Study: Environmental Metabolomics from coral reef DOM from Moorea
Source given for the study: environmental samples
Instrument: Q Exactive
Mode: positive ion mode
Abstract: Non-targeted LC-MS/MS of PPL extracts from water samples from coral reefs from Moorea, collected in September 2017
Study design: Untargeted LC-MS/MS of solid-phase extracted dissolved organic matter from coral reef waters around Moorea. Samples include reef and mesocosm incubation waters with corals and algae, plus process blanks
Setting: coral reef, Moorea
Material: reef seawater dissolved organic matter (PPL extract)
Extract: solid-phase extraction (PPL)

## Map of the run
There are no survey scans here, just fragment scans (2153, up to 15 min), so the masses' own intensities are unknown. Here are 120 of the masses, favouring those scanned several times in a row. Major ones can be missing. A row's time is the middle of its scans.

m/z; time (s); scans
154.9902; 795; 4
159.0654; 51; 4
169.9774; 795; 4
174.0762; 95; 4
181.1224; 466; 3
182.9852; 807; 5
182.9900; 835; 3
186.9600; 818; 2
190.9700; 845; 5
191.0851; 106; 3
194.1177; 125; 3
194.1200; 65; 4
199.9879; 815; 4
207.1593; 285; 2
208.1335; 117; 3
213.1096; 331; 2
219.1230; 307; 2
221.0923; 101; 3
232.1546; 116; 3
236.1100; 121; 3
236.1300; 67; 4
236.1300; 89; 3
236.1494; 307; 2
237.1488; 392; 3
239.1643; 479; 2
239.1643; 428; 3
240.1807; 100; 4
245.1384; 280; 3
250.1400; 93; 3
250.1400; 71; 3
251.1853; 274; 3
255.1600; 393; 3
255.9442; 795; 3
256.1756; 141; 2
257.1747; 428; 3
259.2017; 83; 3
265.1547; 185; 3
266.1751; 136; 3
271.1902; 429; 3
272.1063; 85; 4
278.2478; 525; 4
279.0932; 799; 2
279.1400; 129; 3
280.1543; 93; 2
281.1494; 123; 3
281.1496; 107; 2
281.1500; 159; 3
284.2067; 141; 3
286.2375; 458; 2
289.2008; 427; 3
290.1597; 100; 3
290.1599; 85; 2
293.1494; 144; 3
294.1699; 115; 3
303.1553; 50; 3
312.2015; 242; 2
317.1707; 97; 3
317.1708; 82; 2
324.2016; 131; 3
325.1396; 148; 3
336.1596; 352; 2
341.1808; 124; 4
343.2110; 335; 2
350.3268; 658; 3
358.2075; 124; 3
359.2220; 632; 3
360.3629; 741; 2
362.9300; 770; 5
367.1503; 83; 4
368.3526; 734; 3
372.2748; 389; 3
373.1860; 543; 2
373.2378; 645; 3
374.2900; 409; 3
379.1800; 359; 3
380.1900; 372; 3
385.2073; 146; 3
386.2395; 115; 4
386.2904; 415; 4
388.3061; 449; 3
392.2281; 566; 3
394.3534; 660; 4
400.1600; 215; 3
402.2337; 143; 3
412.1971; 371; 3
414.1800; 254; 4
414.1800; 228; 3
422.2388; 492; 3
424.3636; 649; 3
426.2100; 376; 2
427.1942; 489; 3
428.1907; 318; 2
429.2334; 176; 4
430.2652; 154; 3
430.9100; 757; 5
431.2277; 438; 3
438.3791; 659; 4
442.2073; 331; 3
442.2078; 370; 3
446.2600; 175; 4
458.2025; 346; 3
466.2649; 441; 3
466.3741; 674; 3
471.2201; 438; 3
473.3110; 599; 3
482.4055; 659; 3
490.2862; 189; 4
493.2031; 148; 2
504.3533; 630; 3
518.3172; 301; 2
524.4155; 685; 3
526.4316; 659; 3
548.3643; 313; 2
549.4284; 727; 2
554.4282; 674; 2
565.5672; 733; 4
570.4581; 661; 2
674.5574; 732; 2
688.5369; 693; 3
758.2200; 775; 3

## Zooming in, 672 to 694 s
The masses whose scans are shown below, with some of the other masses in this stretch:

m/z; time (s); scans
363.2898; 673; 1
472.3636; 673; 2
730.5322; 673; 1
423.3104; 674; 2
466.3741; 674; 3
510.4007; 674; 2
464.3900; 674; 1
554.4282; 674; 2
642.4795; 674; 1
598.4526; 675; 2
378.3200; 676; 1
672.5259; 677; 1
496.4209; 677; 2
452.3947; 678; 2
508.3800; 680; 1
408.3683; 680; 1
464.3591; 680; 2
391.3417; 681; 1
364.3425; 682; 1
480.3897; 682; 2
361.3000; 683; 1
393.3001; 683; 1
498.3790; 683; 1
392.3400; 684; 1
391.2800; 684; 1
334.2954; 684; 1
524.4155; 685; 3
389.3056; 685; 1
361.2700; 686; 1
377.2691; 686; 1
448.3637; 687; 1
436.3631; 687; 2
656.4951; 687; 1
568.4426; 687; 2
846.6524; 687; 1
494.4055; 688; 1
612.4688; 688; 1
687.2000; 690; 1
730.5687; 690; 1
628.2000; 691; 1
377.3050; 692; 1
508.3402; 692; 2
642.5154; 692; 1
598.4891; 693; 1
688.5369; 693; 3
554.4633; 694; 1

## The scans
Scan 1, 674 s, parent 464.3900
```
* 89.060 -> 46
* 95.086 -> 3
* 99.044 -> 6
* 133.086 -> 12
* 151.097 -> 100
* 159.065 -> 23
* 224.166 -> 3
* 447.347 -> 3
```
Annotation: Fragments with one fitting formula: 159.065 C7H11O4+, 151.097 C6H15O4+, 133.086 C6H13O3+, 99.044 C5H7O2+, 89.060 C4H9O2+.

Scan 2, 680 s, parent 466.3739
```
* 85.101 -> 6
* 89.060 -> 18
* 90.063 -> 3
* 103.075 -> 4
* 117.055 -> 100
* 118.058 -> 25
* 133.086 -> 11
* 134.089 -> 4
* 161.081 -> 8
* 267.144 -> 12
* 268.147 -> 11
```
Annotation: [M+NH4]+ of C24H48O7; a weak lead is CCCCCCCCCCCCCOCCOCCOCCOCCOCC(=O)OC or something close to it.
Assigned peaks: 267.144 C11H23O7+ loss of C13H29N | 161.081 C7H13O4+ | 117.055 C5H9O3+ | 85.101 C6H13+

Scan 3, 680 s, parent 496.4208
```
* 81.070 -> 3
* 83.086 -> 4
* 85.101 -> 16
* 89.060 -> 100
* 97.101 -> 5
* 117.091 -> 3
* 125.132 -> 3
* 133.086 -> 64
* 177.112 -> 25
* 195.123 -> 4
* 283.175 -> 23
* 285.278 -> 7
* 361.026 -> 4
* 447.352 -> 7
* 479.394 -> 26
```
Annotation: [M+NH4]+ of C26H54O7; a weak lead is 3,6,9,12,15,18-Hexaoxadotriacontan-1-ol, CCCCCCCCCCCCCCOCCOCCOCCOCCOCCOCCO or something close to it. Class: Organooxygen compounds.
Assigned peaks: 479.394 C26H55O7+ loss of NH3 | 283.175 C12H27O7+ | 97.101 C7H13+ | 85.101 C6H13+

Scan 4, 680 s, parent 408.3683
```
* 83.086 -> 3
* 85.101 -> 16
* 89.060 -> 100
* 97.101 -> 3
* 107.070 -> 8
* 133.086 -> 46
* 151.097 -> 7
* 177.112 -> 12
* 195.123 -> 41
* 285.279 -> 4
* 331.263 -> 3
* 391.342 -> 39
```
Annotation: [M+NH4]+ of C22H46O5; a weak lead is 2-[2-[2-(2-tetradecoxyethoxy)ethoxy]ethoxy]ethanol, CCCCCCCCCCCCCCOCCOCCOCCOCCO or something close to it.
Assigned peaks: 391.342 C22H47O5+ loss of NH3 | 195.123 C8H19O5+ | 151.097 C6H15O4+ | 107.070 C4H11O3+ | 85.101 C6H13+

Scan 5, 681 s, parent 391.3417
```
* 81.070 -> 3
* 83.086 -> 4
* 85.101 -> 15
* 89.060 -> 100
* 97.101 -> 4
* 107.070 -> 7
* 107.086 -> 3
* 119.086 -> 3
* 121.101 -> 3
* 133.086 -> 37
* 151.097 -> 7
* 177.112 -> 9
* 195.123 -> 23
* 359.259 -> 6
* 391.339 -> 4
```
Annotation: Comes out with scan 4, and the two masses fit one molecule, C22H46O5, as [M+NH4]+ there and [M+H]+ here. [M+H]+ of C22H46O5; a weak lead is 2-[2-[2-(2-tetradecoxyethoxy)ethoxy]ethoxy]ethanol, CCCCCCCCCCCCCCOCCOCCOCCOCCO or something close to it. Class: Organooxygen compounds.
Assigned peaks: 391.339 C22H47O5+ (precursor) | 195.123 C8H19O5+ loss of C14H28 | 151.097 C6H15O4+ | 107.070 C4H11O3+ | 97.101 C7H13+ | 85.101 C6H13+

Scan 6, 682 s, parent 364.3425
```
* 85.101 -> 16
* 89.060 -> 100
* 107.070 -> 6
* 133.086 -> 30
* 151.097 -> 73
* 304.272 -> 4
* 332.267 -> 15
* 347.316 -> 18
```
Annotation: [M+NH4]+ of C20H42O4; a weak lead is 2-[2-(2-tetradecoxyethoxy)ethoxy]ethanol, CCCCCCCCCCCCCCOCCOCCOCCO or something close to it.
Assigned peaks: 347.316 C20H43O4+ loss of NH3 | 151.097 C6H15O4+ | 107.070 C4H11O3+ | 85.101 C6H13+

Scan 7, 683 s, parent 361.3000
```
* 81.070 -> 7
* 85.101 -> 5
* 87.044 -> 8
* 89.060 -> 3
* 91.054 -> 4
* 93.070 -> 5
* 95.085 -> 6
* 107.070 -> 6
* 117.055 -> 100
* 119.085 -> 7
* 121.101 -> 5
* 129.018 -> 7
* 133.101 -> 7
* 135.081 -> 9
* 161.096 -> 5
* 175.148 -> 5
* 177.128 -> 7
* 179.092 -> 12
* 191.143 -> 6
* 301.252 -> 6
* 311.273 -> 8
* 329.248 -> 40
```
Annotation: Fragments with one fitting formula: 135.081 C9H11O+, 133.101 C10H13+, 129.018 C5H5O4+, 121.101 C9H13+, 119.085 C9H11+, 117.055 C5H9O3+, 107.070 C4H11O3+, 95.085 C7H11+, 93.070 C7H9+, 87.044 C4H7O2+, 81.070 C6H9+.

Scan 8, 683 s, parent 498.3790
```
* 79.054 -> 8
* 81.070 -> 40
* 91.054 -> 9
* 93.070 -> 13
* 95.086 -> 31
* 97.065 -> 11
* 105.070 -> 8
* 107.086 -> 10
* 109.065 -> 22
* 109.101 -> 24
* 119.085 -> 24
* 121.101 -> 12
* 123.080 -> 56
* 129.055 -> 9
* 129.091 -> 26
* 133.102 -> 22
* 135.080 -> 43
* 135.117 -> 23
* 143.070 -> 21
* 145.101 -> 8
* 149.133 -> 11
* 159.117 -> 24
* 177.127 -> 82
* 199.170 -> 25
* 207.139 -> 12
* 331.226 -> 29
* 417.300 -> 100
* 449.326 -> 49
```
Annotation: C28H52NO6+; most likely C28H48O6 as [M+NH4]+. No structure assigned.
Assigned peaks: 449.326 C27H45O5+ | 417.300 C26H41O4+ | 207.139 C13H19O2+ | 199.170 C12H23O2+ | 177.127 C12H17O+ | 159.117 C12H15+ | 149.133 C11H17+ | 145.101 C11H13+ | 143.070 C7H11O3+ | 135.117 C10H15+ | 135.080 C9H11O+ | 133.102 C10H13+ | 129.091 C7H13O2+ | 129.055 C6H9O3+ | 123.080 C8H11O+ | 121.101 C9H13+ | 119.085 C9H11+ | 109.101 C8H13+ | 109.065 C7H9O+ | 107.086 C8H11+ | 105.070 C8H9+ | 97.065 C6H9O+ | 95.086 C7H11+ | 93.070 C7H9+ | 91.054 C7H7+ | 81.070 C6H9+ | 79.054 C6H7+

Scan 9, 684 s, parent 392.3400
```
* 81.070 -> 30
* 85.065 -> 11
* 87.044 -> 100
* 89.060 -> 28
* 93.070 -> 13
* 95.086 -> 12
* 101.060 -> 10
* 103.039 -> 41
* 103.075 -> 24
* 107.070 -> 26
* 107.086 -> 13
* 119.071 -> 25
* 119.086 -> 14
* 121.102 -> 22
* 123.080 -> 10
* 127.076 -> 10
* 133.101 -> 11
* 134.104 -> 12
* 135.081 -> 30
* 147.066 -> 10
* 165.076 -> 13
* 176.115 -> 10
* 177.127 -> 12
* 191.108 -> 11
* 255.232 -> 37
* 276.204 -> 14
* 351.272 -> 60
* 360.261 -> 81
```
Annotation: Fragments with one fitting formula: 165.076 C6H13O5+, 147.066 C6H11O4+, 135.081 C9H11O+, 133.101 C10H13+, 127.076 C7H11O2+, 123.080 C8H11O+, 121.102 C9H13+, 119.086 C9H11+, 119.071 C5H11O3+, 107.086 C8H11+, 107.070 C4H11O3+, 103.075 C5H11O2+, 103.039 C4H7O3+, 101.060 C5H9O2+, 95.086 C7H11+, 93.070 C7H9+, 89.060 C4H9O2+, 87.044 C4H7O2+, 85.065 C5H9O+, 81.070 C6H9+.

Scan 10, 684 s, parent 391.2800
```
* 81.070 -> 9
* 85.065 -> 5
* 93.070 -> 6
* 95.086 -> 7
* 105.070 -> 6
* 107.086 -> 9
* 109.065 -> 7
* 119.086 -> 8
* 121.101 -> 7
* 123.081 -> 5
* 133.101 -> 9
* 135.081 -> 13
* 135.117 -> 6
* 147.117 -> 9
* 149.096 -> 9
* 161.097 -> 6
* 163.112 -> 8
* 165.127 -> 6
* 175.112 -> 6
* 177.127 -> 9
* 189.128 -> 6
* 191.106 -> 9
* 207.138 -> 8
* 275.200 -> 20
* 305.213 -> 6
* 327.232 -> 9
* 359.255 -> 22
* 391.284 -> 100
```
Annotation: Appears at about the same time as scan 6, and the two masses fit one molecule, C20H42O4, as [M+NH4]+ there and [M+2Na-H]+ here. Without that clue: Fragments with one fitting formula: 165.127 C11H17O+, 163.112 C11H15O+, 149.096 C10H13O+, 147.117 C11H15+, 135.117 C10H15+, 135.081 C9H11O+, 133.101 C10H13+, 123.081 C8H11O+, 121.101 C9H13+, 119.086 C9H11+, 109.065 C7H9O+, 107.086 C8H11+, 105.070 C8H9+, 95.086 C7H11+, 93.070 C7H9+, 85.065 C5H9O+, 81.070 C6H9+.

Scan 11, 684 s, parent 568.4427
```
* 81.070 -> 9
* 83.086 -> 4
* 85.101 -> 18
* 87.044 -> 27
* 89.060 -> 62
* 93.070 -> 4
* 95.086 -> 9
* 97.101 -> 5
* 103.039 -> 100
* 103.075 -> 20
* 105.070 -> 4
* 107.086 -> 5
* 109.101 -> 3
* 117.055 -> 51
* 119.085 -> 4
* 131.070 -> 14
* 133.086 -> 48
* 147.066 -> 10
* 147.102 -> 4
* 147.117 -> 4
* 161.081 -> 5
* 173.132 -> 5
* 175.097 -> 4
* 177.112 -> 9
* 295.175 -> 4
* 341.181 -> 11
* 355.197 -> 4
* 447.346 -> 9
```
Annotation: [M+NH4]+ of C29H58O9; a weak lead is CCCCCCCCCCCCCCCOCCOCCOCCOCCOCCOCCOCC(=O)O or something close to it.
Assigned peaks: 341.181 C14H29O9+ | 177.112 C8H17O4+ | 173.132 C13H17+ | 161.081 C7H13O4+ | 147.102 C7H15O3+ | 147.066 C6H11O4+ | 133.086 C6H13O3+ | 131.070 C6H11O3+ | 119.085 C9H11+ | 117.055 C5H9O3+ | 107.086 C8H11+ | 103.075 C5H11O2+ | 103.039 C4H7O3+ | 97.101 C7H13+ | 95.086 C7H11+ | 89.060 C4H9O2+ | 87.044 C4H7O2+ | 85.101 C6H13+ | 83.086 C6H11+ | 81.070 C6H9+

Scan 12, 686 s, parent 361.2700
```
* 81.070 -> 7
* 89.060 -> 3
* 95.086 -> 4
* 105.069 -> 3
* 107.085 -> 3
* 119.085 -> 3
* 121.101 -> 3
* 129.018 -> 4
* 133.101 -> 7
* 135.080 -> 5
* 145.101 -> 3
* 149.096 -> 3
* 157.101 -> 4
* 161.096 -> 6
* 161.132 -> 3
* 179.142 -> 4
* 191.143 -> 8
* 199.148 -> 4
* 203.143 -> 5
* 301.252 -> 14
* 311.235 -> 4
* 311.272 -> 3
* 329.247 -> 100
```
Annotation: Fragments with one fitting formula: 135.080 C9H11O+, 133.101 C10H13+, 81.070 C6H9+.

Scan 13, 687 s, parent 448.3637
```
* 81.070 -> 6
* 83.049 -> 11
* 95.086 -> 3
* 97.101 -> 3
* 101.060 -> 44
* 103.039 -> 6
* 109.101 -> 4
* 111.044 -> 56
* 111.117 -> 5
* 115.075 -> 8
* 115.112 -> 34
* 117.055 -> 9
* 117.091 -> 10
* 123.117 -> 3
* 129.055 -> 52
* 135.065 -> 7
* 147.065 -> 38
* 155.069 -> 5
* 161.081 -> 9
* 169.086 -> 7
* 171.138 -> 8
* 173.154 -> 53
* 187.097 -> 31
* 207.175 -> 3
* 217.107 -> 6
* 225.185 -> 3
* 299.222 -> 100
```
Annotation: C24H50NO6+; most likely C24H46O6 as [M+NH4]+. No structure assigned.
Assigned peaks: 217.107 C10H17O5+ | 187.097 C9H15O4+ | 173.154 C10H21O2+ | 171.138 C10H19O2+ | 169.086 C9H13O3+ | 161.081 C7H13O4+ | 147.065 C6H11O4+ | 135.065 C5H11O4+ | 129.055 C6H9O3+ | 117.091 C6H13O2+ | 117.055 C5H9O3+ | 115.112 C7H15O+ | 115.075 C6H11O2+ | 111.117 C8H15+ | 111.044 C6H7O2+ | 103.039 C4H7O3+ | 101.060 C5H9O2+ | 83.049 C5H7O+ | 81.070 C6H9+

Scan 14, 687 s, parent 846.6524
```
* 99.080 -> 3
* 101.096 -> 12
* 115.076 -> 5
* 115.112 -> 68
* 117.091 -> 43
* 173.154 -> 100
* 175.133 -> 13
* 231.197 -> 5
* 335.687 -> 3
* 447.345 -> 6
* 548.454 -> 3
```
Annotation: C43H92NO14+; most likely C43H88O14 as [M+NH4]+. No structure assigned. Class: Organooxygen compounds.
Assigned peaks: 175.133 C9H19O3+ | 173.154 C10H21O2+ | 117.091 C6H13O2+ | 115.112 C7H15O+ | 115.076 C6H11O2+ | 101.096 C6H13O+
Structure candidates for C43H88O14 [M+NH4]+, most likely first: CCCCOCC(C)OCC(C)OCC(C)OCC(C)OCC(C)OCC(C)OCC(C)OCC(C)OCC(C)OCC(C)OCC(C)OCC(C)OCC(C)O (in silico), p=0.17 | CCCCOC(C)COC(C)COC(C)COC(C)COC(C)COC(C)COC(C)COC(C)COC(C)COC(C)COC(C)COC(C)COC(C)CO, p=0.09 | something else, p=0.74

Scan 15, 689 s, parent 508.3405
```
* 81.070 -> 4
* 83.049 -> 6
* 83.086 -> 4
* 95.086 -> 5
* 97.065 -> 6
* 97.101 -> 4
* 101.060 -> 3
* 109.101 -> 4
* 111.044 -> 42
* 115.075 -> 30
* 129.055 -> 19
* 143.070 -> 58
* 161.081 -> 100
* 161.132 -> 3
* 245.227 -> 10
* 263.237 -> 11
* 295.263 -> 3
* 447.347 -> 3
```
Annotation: Ion formula probably C27H51KNO5+. Another ion of the same compound would help confirm this.
Assigned peaks: 263.237 C18H31O+ | 245.227 C18H29+ | 161.081 C7H13O4+ | 143.070 C7H11O3+ | 129.055 C6H9O3+ | 115.075 C6H11O2+ | 111.044 C6H7O2+ | 97.065 C6H9O+ | 95.086 C7H11+ | 83.086 C6H11+ | 83.049 C5H7O+ | 81.070 C6H9+

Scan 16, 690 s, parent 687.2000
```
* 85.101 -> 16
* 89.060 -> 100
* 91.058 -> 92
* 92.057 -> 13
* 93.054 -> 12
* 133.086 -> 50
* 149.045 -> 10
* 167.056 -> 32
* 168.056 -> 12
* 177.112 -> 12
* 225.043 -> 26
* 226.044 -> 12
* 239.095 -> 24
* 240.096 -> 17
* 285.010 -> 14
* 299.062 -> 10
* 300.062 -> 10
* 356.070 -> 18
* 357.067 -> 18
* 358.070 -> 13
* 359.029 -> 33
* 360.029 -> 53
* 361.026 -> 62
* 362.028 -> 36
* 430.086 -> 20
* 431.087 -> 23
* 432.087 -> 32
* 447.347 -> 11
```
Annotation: Fragments with one fitting formula: 133.086 C6H13O3+, 93.054 C3H9O3+, 89.060 C4H9O2+, 85.101 C6H13+.

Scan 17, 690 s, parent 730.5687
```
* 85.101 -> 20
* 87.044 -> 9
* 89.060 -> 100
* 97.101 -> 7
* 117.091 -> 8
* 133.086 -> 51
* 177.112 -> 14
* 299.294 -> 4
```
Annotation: [M+NH4]+ of C37H76O12; a weak lead is CCCCCCCCCCCCCCCOCCOCCOCCOCCOCCOCCOCCOCCOCCOCCOCCO or something close to it.
Assigned peaks: 177.112 C8H17O4+ | 133.086 C6H13O3+ | 117.091 C6H13O2+ | 97.101 C7H13+ | 89.060 C4H9O2+ | 87.044 C4H7O2+ | 85.101 C6H13+
Structure candidates for C37H76O12 [M+NH4]+, most likely first: CCCCCCCCCCCCCCCOCCOCCOCCOCCOCCOCCOCCOCCOCCOCCOCCO, p=0.41 | something else, p=0.59

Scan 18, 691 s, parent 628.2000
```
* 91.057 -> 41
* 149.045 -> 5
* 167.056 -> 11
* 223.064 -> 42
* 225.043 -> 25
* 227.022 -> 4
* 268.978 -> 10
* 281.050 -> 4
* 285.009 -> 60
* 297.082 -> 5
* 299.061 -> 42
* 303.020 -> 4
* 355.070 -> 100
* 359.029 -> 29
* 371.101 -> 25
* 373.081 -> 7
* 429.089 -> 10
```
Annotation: Likely siloxane background ion.

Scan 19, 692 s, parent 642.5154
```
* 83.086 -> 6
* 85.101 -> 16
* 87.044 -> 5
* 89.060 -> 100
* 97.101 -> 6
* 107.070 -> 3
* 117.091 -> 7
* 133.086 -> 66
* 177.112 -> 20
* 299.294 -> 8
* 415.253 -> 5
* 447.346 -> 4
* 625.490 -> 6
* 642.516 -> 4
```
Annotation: [M+NH4]+ of C33H68O10; a weak lead is CCCCCCCCCCCCCCCOCCOCCOCCOCCOCCOCCOCCOCCOCCO or something close to it. Class: Organooxygen compounds.
Assigned peaks: 642.516 C33H72NO10+ (precursor) | 625.490 C33H69O10+ loss of NH3 | 299.294 C19H39O2+ | 177.112 C8H17O4+ | 133.086 C6H13O3+ | 117.091 C6H13O2+ | 97.101 C7H13+ | 89.060 C4H9O2+ | 87.044 C4H7O2+ | 85.101 C6H13+ | 83.086 C6H11+

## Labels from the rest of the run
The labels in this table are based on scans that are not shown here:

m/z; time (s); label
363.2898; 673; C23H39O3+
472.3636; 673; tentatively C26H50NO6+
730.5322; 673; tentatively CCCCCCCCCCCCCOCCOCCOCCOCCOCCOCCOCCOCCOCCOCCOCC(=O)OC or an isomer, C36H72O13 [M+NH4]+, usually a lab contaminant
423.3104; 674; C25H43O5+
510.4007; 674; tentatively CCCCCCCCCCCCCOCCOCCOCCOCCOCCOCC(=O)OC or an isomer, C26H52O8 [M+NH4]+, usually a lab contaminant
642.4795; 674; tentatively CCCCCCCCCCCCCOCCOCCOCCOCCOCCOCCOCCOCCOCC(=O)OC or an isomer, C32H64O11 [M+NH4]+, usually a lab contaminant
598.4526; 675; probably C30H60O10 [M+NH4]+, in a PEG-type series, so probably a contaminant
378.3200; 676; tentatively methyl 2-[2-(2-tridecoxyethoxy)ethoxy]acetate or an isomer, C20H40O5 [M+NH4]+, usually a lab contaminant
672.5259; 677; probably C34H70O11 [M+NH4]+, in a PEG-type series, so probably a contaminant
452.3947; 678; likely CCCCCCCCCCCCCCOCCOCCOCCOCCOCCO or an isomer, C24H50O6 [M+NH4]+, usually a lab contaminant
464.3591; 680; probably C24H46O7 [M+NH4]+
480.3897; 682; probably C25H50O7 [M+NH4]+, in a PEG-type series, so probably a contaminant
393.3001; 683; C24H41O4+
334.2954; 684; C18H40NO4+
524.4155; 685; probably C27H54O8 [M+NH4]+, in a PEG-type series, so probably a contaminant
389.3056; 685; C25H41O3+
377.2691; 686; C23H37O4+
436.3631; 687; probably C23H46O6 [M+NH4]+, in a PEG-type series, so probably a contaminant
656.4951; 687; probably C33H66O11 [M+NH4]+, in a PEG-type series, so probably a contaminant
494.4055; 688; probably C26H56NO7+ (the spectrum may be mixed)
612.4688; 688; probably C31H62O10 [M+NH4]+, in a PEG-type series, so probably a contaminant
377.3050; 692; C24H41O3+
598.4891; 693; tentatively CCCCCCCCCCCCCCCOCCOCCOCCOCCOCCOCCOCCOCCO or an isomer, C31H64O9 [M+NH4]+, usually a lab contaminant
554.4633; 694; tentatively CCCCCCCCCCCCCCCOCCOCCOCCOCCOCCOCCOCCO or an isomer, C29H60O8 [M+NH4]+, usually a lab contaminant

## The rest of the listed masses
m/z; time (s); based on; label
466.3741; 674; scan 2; tentatively CCCCCCCCCCCCCOCCOCCOCCOCCOCC(=O)OC or an isomer, C24H48O7 [M+NH4]+, usually a lab contaminant
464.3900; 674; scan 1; no label
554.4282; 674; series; likely a PEG-type polymer or detergent, in a series with steps of C2H4O
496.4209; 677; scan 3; tentatively 3,6,9,12,15,18-Hexaoxadotriacontan-1-ol or an isomer, C26H54O7 [M+NH4]+, usually a lab contaminant
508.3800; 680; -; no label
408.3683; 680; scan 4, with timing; probably [M+NH4]+ of the molecule that gives 391.3417 (C22H46O5), usually a lab contaminant
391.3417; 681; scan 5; tentatively 2-[2-[2-(2-tetradecoxyethoxy)ethoxy]ethoxy]ethanol or an isomer, C22H46O5 [M+H]+, usually a lab contaminant
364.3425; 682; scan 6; tentatively 2-[2-(2-tetradecoxyethoxy)ethoxy]ethanol or an isomer, C20H42O4 [M+NH4]+, usually a lab contaminant
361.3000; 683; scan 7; no label
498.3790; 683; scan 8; probably C28H48O6 [M+NH4]+
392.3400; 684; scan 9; no label
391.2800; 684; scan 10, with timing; probably [M+2Na-H]+ of the molecule that gives 364.3425 (tentatively 2-[2-(2-tetradecoxyethoxy)ethoxy]ethanol or an isomer), usually a lab contaminant
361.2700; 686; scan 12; no label
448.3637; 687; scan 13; probably C24H46O6 [M+NH4]+
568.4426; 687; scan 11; tentatively CCCCCCCCCCCCCCCOCCOCCOCCOCCOCCOCCOCC(=O)O or an isomer, C29H58O9 [M+NH4]+, usually a lab contaminant
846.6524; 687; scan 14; probably C43H88O14 [M+NH4]+
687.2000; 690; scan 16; no label
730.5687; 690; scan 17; tentatively CCCCCCCCCCCCCCCOCCOCCOCCOCCOCCOCCOCCOCCOCCOCCOCCO or an isomer, C37H76O12 [M+NH4]+, usually a lab contaminant
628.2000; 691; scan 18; probably a siloxane background ion
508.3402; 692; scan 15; tentatively C27H51KNO5+
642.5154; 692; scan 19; tentatively CCCCCCCCCCCCCCCOCCOCCOCCOCCOCCOCCOCCOCCOCCO or an isomer, C33H68O10 [M+NH4]+, usually a lab contaminant
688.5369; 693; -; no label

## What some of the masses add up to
- At 681 s, 2 masses probably come from one molecule, tentatively 2-[2-[2-(2-tetradecoxyethoxy)ethoxy]ethoxy]ethanol or an isomer (C22H46O5), usually a lab contaminant: 391.3417 [M+H]+ and 408.3683 [M+NH4]+.
- At 682 s, 2 masses probably come from one molecule, tentatively 2-[2-(2-tetradecoxyethoxy)ethoxy]ethanol or an isomer (C20H42O4), usually a lab contaminant: 364.3425 [M+NH4]+ and 391.2800 [M+2Na-H]+.